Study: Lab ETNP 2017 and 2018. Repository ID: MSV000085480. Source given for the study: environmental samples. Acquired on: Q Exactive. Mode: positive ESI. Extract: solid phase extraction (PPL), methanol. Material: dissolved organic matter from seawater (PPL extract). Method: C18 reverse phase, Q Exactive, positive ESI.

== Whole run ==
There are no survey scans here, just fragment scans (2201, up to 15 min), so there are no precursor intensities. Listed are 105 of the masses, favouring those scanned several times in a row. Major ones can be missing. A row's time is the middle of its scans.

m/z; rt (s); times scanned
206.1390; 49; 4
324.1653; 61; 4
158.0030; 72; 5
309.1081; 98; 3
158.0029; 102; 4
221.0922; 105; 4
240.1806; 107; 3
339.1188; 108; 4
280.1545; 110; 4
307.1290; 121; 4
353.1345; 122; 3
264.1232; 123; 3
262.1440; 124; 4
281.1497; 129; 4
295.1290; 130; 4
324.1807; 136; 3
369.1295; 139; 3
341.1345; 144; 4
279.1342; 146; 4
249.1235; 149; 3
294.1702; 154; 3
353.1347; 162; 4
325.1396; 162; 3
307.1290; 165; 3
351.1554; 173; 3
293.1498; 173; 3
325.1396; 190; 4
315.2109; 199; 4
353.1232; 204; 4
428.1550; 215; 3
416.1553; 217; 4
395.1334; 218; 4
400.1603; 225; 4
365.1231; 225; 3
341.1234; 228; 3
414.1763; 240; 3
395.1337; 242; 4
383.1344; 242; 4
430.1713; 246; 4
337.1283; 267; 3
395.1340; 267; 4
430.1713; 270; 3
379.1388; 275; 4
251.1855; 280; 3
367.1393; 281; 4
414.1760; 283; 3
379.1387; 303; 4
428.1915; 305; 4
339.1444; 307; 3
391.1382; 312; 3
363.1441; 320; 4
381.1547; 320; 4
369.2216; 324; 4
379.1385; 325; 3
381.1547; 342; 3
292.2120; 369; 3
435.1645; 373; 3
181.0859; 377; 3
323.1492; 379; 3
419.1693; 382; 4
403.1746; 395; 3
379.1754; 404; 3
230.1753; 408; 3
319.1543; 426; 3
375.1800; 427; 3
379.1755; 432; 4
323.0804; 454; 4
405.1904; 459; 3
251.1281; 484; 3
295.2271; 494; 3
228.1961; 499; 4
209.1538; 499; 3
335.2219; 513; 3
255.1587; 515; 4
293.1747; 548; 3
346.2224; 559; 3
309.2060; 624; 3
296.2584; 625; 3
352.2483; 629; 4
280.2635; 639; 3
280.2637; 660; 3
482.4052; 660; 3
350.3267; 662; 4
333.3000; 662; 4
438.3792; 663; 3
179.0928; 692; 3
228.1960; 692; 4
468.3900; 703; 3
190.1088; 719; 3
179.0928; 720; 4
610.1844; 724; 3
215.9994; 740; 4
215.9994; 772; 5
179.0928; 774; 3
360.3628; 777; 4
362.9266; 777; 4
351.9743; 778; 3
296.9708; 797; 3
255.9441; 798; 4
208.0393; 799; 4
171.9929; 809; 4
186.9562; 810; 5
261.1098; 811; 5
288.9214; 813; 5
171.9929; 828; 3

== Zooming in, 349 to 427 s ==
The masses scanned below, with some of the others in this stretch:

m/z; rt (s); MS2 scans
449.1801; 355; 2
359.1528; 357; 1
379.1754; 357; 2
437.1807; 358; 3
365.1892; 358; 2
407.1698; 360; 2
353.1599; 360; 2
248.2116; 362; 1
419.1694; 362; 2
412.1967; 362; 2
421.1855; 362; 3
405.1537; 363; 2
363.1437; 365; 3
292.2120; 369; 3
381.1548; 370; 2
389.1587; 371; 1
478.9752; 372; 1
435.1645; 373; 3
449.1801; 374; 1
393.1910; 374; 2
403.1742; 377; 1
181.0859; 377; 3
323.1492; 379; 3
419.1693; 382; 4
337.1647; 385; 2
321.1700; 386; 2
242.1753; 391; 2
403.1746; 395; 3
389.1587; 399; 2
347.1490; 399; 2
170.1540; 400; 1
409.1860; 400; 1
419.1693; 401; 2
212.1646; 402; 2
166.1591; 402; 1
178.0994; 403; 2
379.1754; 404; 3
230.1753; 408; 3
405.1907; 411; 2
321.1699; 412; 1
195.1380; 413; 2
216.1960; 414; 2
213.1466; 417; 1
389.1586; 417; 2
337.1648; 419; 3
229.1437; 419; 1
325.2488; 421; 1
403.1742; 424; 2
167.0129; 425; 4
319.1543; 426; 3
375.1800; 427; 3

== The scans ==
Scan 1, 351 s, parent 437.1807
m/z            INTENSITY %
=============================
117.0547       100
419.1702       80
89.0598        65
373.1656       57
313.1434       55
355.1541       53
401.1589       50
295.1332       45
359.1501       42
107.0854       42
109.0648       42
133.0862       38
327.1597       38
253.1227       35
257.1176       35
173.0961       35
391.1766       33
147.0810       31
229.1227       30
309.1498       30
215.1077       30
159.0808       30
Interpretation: Ion C22H29O9+, likely [M+H]+ of C22H28O9; structure open. (p = 0.85). Likely class: Prenol lipids.
Annotated peaks:
- 89.0598 C4H9O2+
- 107.0854 C8H11+
- 109.0648 C7H9O+
- 117.0547 C5H9O3+
- 133.0862 C6H13O3+
- 147.0810 C10H11O+
- 159.0808 C11H11O+
- 173.0961 C12H13O+
- 215.1077 C14H15O2+
- 229.1227 C15H17O2+
- 253.1227 C17H17O2+
- 257.1176 C16H17O3+
- 295.1332 C19H19O3+
- 313.1434 C19H21O4+
- 327.1597 C20H23O4+
- 355.1541 C21H23O5+
- 359.1501 C20H23O6+ loss of C2H6O3
- 373.1656 C21H25O6+ loss of CH2O2 + H2O
- 401.1589 C22H25O7+ loss of 2 H2O
- 419.1702 C22H27O8+ loss of H2O

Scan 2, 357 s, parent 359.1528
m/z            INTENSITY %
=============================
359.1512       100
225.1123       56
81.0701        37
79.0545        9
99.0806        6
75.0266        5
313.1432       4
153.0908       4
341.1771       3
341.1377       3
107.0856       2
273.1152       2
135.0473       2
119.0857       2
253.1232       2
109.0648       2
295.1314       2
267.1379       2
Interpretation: Fragments with one fitting formula: 99.0806 C6H11O+, 81.0701 C6H9+, 79.0545 C6H7+. Tentative formulas, best first: C17H27O6S+ 0.11. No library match.

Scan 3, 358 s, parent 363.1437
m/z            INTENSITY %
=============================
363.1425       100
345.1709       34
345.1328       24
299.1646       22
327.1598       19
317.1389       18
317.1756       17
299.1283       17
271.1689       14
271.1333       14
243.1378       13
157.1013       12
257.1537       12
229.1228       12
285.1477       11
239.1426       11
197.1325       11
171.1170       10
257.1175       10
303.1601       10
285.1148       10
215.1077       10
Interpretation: Ion C19H23O7+, likely [M+H]+ of C19H22O7; structure open. (p = 0.90).
Annotated peaks:
- 157.1013 C12H13+
- 171.1170 C13H15+
- 197.1325 C15H17+
- 215.1077 C14H15O2+
- 229.1228 C15H17O2+
- 239.1426 C17H19O+
- 243.1378 C16H19O2+
- 257.1175 C16H17O3+
- 257.1537 C17H21O2+
- 271.1333 C17H19O3+ loss of C2H4O4
- 299.1283 C18H19O4+ loss of CH2O2 + H2O
- 317.1389 C18H21O5+ loss of CH2O2
- 345.1328 C19H21O6+ loss of H2O
- 363.1425 precursor

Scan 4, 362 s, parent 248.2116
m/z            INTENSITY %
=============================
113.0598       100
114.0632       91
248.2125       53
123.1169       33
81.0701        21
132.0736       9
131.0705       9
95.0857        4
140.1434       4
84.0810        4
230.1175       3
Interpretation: Tentative composition C15H26N3+. A better scan would help confirm this. Much of the strong signal is not assigned to this ion.

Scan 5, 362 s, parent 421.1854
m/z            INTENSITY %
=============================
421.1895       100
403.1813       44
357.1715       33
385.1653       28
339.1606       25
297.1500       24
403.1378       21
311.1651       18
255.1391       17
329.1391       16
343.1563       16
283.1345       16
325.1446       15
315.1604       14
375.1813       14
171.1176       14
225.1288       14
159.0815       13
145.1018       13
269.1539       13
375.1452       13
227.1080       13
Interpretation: Mass differences fit 2 H2O to 385.1653. Formula: undetermined. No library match.

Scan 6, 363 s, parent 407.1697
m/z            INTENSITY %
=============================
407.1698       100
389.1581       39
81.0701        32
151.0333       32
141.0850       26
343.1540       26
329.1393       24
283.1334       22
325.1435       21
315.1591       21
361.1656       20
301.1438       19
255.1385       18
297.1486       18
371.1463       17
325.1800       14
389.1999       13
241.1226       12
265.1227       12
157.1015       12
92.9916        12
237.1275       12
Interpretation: Ion C21H27O8+, likely [M+H]+ of C21H26O8; structure open. (p = 0.78). Likely class: Prenol lipids. A better scan would help confirm this.
Annotated peaks:
- 81.0701 C6H9+
- 157.1015 C12H13+
- 237.1275 C17H17O+
- 241.1226 C16H17O2+
- 255.1385 C17H19O2+
- 265.1227 C18H17O2+
- 283.1334 C18H19O3+
- 297.1486 C19H21O3+
- 301.1438 C18H21O4+
- 315.1591 C19H23O4+ loss of C2H4O4
- 325.1435 C20H21O4+
- 329.1393 C19H21O5+ loss of C2H6O3
- 343.1540 C20H23O5+ loss of CH2O2 + H2O
- 361.1656 C20H25O6+ loss of CH2O2
- 407.1698 precursor

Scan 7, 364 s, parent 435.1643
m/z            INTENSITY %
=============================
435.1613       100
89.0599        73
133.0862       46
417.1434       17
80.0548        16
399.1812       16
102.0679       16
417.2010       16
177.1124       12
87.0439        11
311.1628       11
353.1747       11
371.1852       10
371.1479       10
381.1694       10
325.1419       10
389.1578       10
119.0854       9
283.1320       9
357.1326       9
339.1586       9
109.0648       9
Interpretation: Mass differences fit CH2O2 to 389.1578, CH2O2 + H2O to 371.1479. Fragments with one fitting formula: 133.0862 C6H13O3+, 119.0854 C9H11+, 109.0648 C7H9O+, 89.0599 C4H9O2+, 87.0439 C4H7O2+. Possible markers: 133.0862 (polyethylene glycol unit), 89.0599 (polyethylene glycol unit). Formula: undetermined. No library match.

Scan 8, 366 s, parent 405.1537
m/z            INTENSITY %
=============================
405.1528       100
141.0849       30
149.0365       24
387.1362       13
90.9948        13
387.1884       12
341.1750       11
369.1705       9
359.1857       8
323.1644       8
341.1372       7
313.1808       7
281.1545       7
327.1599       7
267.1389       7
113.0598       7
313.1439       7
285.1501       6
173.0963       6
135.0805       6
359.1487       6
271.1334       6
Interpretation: Probably not a sample metabolite as such: calcium adduct ion, CaC15H29N2O8+. (p = 0.68)

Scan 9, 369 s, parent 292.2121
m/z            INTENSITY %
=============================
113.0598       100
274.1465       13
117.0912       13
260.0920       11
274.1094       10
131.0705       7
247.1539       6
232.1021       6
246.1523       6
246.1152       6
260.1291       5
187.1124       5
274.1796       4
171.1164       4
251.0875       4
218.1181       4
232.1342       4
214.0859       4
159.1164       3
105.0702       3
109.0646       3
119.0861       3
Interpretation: Ion C14H30NO5+, likely [M+NH4]+ of C14H26O5; structure open. (p = 0.91).
Annotated peaks:
- 113.0598 C6H9O2+
- 117.0912 C6H13O2+
- 131.0705 C6H11O3+
- 247.1539 C12H23O5+ loss of C2H7N

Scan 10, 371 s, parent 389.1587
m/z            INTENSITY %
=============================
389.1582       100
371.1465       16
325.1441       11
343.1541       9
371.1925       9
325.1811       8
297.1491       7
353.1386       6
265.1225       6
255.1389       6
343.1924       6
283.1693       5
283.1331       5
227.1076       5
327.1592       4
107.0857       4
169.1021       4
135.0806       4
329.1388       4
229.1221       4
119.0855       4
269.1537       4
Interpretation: Tentative composition C21H25O7+. A better scan would help confirm this. (p = 0.80).
Annotated peaks:
- 107.0857 C8H11+
- 119.0855 C9H11+
- 135.0806 C9H11O+
- 169.1021 C13H13+
- 227.1076 C15H15O2+
- 229.1221 C15H17O2+
- 255.1389 C17H19O2+
- 265.1225 C18H17O2+
- 269.1537 C18H21O2+
- 283.1331 C18H19O3+
- 283.1693 C19H23O2+
- 297.1491 C19H21O3+ loss of C2H4O4
- 325.1441 C20H21O4+ loss of CH2O2 + H2O
- 327.1592 C20H23O4+ loss of CH2O3
- 329.1388 C19H21O5+ loss of C2H4O2
- 343.1541 C20H23O5+ loss of CH2O2
- 353.1386 C21H21O5+ loss of 2 H2O
- 389.1582 precursor

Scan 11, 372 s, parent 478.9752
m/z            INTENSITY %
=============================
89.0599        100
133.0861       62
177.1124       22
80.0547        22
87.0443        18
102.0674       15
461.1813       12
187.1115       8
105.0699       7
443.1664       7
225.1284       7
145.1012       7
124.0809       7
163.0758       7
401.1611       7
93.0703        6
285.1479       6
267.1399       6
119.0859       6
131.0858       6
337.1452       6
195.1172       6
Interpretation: Fragments with one fitting formula: 145.1012 C11H13+, 133.0861 C6H13O3+, 131.0858 C10H11+, 119.0859 C9H11+, 105.0699 C8H9+, 93.0703 C7H9+, 89.0599 C4H9O2+, 87.0443 C4H7O2+. Possible markers: 133.0861 (polyethylene glycol unit), 89.0599 (polyethylene glycol unit). Formula: undetermined. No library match.

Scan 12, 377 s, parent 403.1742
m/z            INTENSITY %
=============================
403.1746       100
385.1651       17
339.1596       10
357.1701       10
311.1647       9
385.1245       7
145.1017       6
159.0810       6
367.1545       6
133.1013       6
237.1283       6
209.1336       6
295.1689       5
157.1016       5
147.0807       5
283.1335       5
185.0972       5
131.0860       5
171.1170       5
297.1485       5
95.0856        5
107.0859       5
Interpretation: Tentative composition C22H27O7+. A better scan would help confirm this. (p = 0.85).
Annotated peaks:
- 95.0856 C7H11+
- 107.0859 C8H11+
- 131.0860 C10H11+
- 133.1013 C10H13+
- 145.1017 C11H13+
- 147.0807 C10H11O+
- 157.1016 C12H13+
- 159.0810 C11H11O+
- 171.1170 C13H15+
- 209.1336 C16H17+
- 237.1283 C17H17O+
- 283.1335 C18H19O3+
- 295.1689 C20H23O2+
- 297.1485 C19H21O3+
- 311.1647 C20H23O3+ loss of C2H4O4
- 339.1596 C21H23O4+ loss of CH2O2 + H2O
- 357.1701 C21H25O5+ loss of CH2O2
- 367.1545 C22H23O5+ loss of 2 H2O
- 385.1651 C22H25O6+ loss of H2O
- 403.1746 precursor

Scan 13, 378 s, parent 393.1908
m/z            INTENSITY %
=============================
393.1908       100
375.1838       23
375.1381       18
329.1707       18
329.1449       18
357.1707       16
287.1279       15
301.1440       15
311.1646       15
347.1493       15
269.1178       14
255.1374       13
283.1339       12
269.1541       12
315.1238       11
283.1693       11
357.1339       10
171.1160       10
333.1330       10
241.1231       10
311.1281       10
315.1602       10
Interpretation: Ion C21H29O7+, likely [M+H]+ of C21H28O7; structure open. (p = 0.88).
Annotated peaks:
- 171.1160 C13H15+
- 241.1231 C16H17O2+
- 255.1374 C17H19O2+
- 269.1541 C18H21O2+
- 283.1339 C18H19O3+
- 283.1693 C19H23O2+
- 287.1279 C17H19O4+
- 301.1440 C18H21O4+ loss of C3H8O3
- 311.1281 C19H19O4+
- 311.1646 C20H23O3+
- 315.1238 C18H19O5+
- 315.1602 C19H23O4+ loss of C2H6O3
- 333.1330 C18H21O6+ loss of C3H8O
- 347.1493 C19H23O6+ loss of C2H6O
- 357.1707 C21H25O5+ loss of 2 H2O
- 393.1908 precursor

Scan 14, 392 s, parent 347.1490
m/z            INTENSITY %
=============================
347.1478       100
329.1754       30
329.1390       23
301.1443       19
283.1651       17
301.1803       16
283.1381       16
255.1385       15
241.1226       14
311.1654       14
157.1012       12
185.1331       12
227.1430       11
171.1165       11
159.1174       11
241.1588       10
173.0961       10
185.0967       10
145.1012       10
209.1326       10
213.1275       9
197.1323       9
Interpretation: Ion C19H23O6+, likely [M+H]+ of C19H22O6; structure open. (p = 0.92).
Annotated peaks:
- 145.1012 C11H13+
- 157.1012 C12H13+
- 159.1174 C12H15+
- 171.1165 C13H15+
- 173.0961 C12H13O+
- 185.0967 C13H13O+
- 185.1331 C14H17+
- 197.1323 C15H17+
- 209.1326 C16H17+
- 213.1275 C15H17O+
- 227.1430 C16H19O+
- 241.1226 C16H17O2+
- 241.1588 C17H21O+
- 255.1385 C17H19O2+ loss of C2H4O4
- 301.1443 C18H21O4+ loss of CH2O2
- 329.1390 C19H21O5+ loss of H2O
- 347.1478 precursor

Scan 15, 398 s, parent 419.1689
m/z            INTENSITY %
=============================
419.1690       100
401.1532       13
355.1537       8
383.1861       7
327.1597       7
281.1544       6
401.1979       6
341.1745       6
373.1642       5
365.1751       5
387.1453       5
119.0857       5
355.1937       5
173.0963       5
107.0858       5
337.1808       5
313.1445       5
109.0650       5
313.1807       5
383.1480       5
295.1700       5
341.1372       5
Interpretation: Tentative composition C22H27O8+. (p = 0.73).
Annotated peaks:
- 107.0858 C8H11+
- 109.0650 C7H9O+
- 119.0857 C9H11+
- 173.0963 C12H13O+
- 281.1544 C19H21O2+
- 295.1700 C20H23O2+
- 313.1445 C19H21O4+
- 313.1807 C20H25O3+
- 327.1597 C20H23O4+ loss of C2H4O4
- 341.1745 C21H25O4+ loss of CH2O4
- 355.1537 C21H23O5+ loss of CH2O2 + H2O
- 373.1642 C21H25O6+ loss of CH2O2
- 419.1690 precursor

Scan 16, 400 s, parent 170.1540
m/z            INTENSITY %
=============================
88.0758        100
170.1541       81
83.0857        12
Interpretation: Ion C10H20NO+, likely [M+H]+ of C10H19NO; structure open. (p = 0.76).
Annotated peaks:
- 83.0857 C6H11+ loss of C4H9NO
- 88.0758 C4H10NO+ loss of C6H10
- 170.1541 precursor

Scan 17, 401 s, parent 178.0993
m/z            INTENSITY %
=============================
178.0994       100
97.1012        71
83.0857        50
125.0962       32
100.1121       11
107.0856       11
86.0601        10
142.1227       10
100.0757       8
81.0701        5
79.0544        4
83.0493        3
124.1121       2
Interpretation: Tentatively 8-chlorooctanamide, NC(=O)CCCCCCCCl (C8H16ClNO, [M+H]+). (p = 0.64). Likely class: Fatty Acyls.
Annotated peaks:
- 79.0544 C6H7+
- 81.0701 C6H9+
- 83.0857 C6H11+ loss of C2H6ClNO
- 86.0601 C4H8NO+ loss of C4H9Cl
- 97.1012 C7H13+ loss of CH4ClNO
- 100.0757 C5H10NO+ loss of C3H7Cl
- 100.1121 C6H14N+ loss of C2H3ClO
- 142.1227 C8H16NO+ loss of HCl
- 178.0994 precursor
Candidates for C8H16ClNO [M+H]+, with the chance of each:
- 8-chlorooctanamide, NC(=O)CCCCCCCCl: 64%
- other: 36%

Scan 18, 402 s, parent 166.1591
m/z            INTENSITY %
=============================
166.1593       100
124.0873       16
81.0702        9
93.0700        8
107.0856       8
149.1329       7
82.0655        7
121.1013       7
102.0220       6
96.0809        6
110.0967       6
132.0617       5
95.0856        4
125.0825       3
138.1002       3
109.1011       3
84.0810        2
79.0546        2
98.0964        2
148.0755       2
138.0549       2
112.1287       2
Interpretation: Ion formula C11H20N+; adduct and structure open. Possibly formed in the source. (p = 0.99).
Annotated peaks:
- 79.0546 C6H7+ loss of C5H13N
- 81.0702 C6H9+ loss of C5H11N
- 82.0655 C5H8N+ loss of C6H12
- 84.0810 C5H10N+ loss of C6H10
- 93.0700 C7H9+ loss of C4H11N
- 95.0856 C7H11+ loss of C4H9N
- 96.0809 C6H10N+ loss of C5H10
- 98.0964 C6H12N+ loss of C5H8
- 107.0856 C8H11+ loss of C3H9N
- 109.1011 C8H13+ loss of C3H7N
- 110.0967 C7H12N+ loss of C4H8
- 121.1013 C9H13+ loss of C2H7N
- 149.1329 C11H17+ loss of NH3
- 166.1593 precursor

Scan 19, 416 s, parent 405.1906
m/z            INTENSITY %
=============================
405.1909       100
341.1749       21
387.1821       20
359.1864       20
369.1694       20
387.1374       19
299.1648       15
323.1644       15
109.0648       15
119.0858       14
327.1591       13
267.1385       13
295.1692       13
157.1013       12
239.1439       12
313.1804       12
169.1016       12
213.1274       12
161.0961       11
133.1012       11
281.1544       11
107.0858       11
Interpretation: Ion C22H29O7+, likely [M+H]+ of C22H28O7; structure open. (p = 0.83).
Annotated peaks:
- 107.0858 C8H11+
- 109.0648 C7H9O+
- 119.0858 C9H11+
- 133.1012 C10H13+
- 157.1013 C12H13+
- 161.0961 C11H13O+
- 169.1016 C13H13+
- 213.1274 C15H17O+
- 239.1439 C17H19O+
- 267.1385 C18H19O2+
- 281.1544 C19H21O2+
- 295.1692 C20H23O2+
- 299.1648 C19H23O3+
- 313.1804 C20H25O3+ loss of C2H4O4
- 323.1644 C21H23O3+
- 327.1591 C20H23O4+ loss of C2H6O3
- 341.1749 C21H25O4+ loss of CH2O2 + H2O
- 359.1864 C21H27O5+ loss of CH2O2
- 369.1694 C22H25O5+ loss of 2 H2O
- 405.1909 precursor

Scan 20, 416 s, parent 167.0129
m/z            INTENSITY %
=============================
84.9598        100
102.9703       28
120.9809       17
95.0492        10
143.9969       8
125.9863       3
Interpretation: Reads as inorganic or metal-containing ion. (p = 0.80)

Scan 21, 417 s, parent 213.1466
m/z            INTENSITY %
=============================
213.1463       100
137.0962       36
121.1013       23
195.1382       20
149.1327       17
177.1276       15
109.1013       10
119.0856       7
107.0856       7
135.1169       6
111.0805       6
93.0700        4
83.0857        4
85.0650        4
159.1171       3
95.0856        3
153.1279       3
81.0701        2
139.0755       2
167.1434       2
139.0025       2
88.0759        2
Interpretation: Fragments with one fitting formula: 139.0755 C8H11O2+, 137.0962 C9H13O+. Formula: undetermined. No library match.

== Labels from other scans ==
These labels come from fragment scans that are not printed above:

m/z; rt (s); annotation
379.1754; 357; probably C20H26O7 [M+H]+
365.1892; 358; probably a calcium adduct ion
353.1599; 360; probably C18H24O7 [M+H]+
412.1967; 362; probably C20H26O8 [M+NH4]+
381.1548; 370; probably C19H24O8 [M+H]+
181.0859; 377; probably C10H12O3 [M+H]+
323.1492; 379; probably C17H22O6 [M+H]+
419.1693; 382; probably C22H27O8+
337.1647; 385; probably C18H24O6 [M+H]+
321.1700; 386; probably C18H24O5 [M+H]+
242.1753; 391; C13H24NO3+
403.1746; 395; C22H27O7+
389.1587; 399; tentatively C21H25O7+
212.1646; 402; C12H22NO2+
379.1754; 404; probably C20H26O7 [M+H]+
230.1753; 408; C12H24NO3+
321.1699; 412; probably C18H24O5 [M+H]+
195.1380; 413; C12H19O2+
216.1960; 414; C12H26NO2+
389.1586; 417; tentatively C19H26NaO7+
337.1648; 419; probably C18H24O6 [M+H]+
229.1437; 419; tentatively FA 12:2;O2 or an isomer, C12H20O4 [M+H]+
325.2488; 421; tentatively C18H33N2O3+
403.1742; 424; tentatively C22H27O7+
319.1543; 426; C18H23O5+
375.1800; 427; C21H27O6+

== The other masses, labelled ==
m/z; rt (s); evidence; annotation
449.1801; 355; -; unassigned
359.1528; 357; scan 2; unassigned
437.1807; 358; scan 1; probably C22H28O9 [M+H]+
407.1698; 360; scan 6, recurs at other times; probably C21H26O8 [M+H]+ (perhaps background, or a peak's tail)
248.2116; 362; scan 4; tentatively C15H26N3+ (the spectrum may be mixed)
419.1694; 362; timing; probably [M+H-H2O]+ of the molecule that gives 437.1807 (C22H28O9)
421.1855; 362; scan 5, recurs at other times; unassigned (perhaps background, or a peak's tail)
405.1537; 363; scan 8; probably a calcium adduct ion
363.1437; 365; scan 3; probably C19H22O7 [M+H]+
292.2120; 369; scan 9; probably C14H26O5 [M+NH4]+
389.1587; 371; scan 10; tentatively C21H25O7+
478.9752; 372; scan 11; unassigned
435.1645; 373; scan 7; unassigned
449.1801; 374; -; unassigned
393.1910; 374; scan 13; probably C21H28O7 [M+H]+
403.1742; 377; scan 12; tentatively C22H27O7+
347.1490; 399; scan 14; probably C19H22O6 [M+H]+
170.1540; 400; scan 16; probably C10H19NO [M+H]+
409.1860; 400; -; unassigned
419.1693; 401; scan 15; tentatively C22H27O8+
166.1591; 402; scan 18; C11H20N+
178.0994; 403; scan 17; tentatively 8-chlorooctanamide, C8H16ClNO [M+H]+
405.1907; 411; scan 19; probably C22H28O7 [M+H]+
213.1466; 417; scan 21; unassigned
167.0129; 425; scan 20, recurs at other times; probably an inorganic or metal-containing ion (perhaps background, or a peak's tail)

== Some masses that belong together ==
- At 358 s, 2 masses probably come from one molecule, C22H28O9: 437.1807 [M+H]+ and 419.1694 [M+H-H2O]+.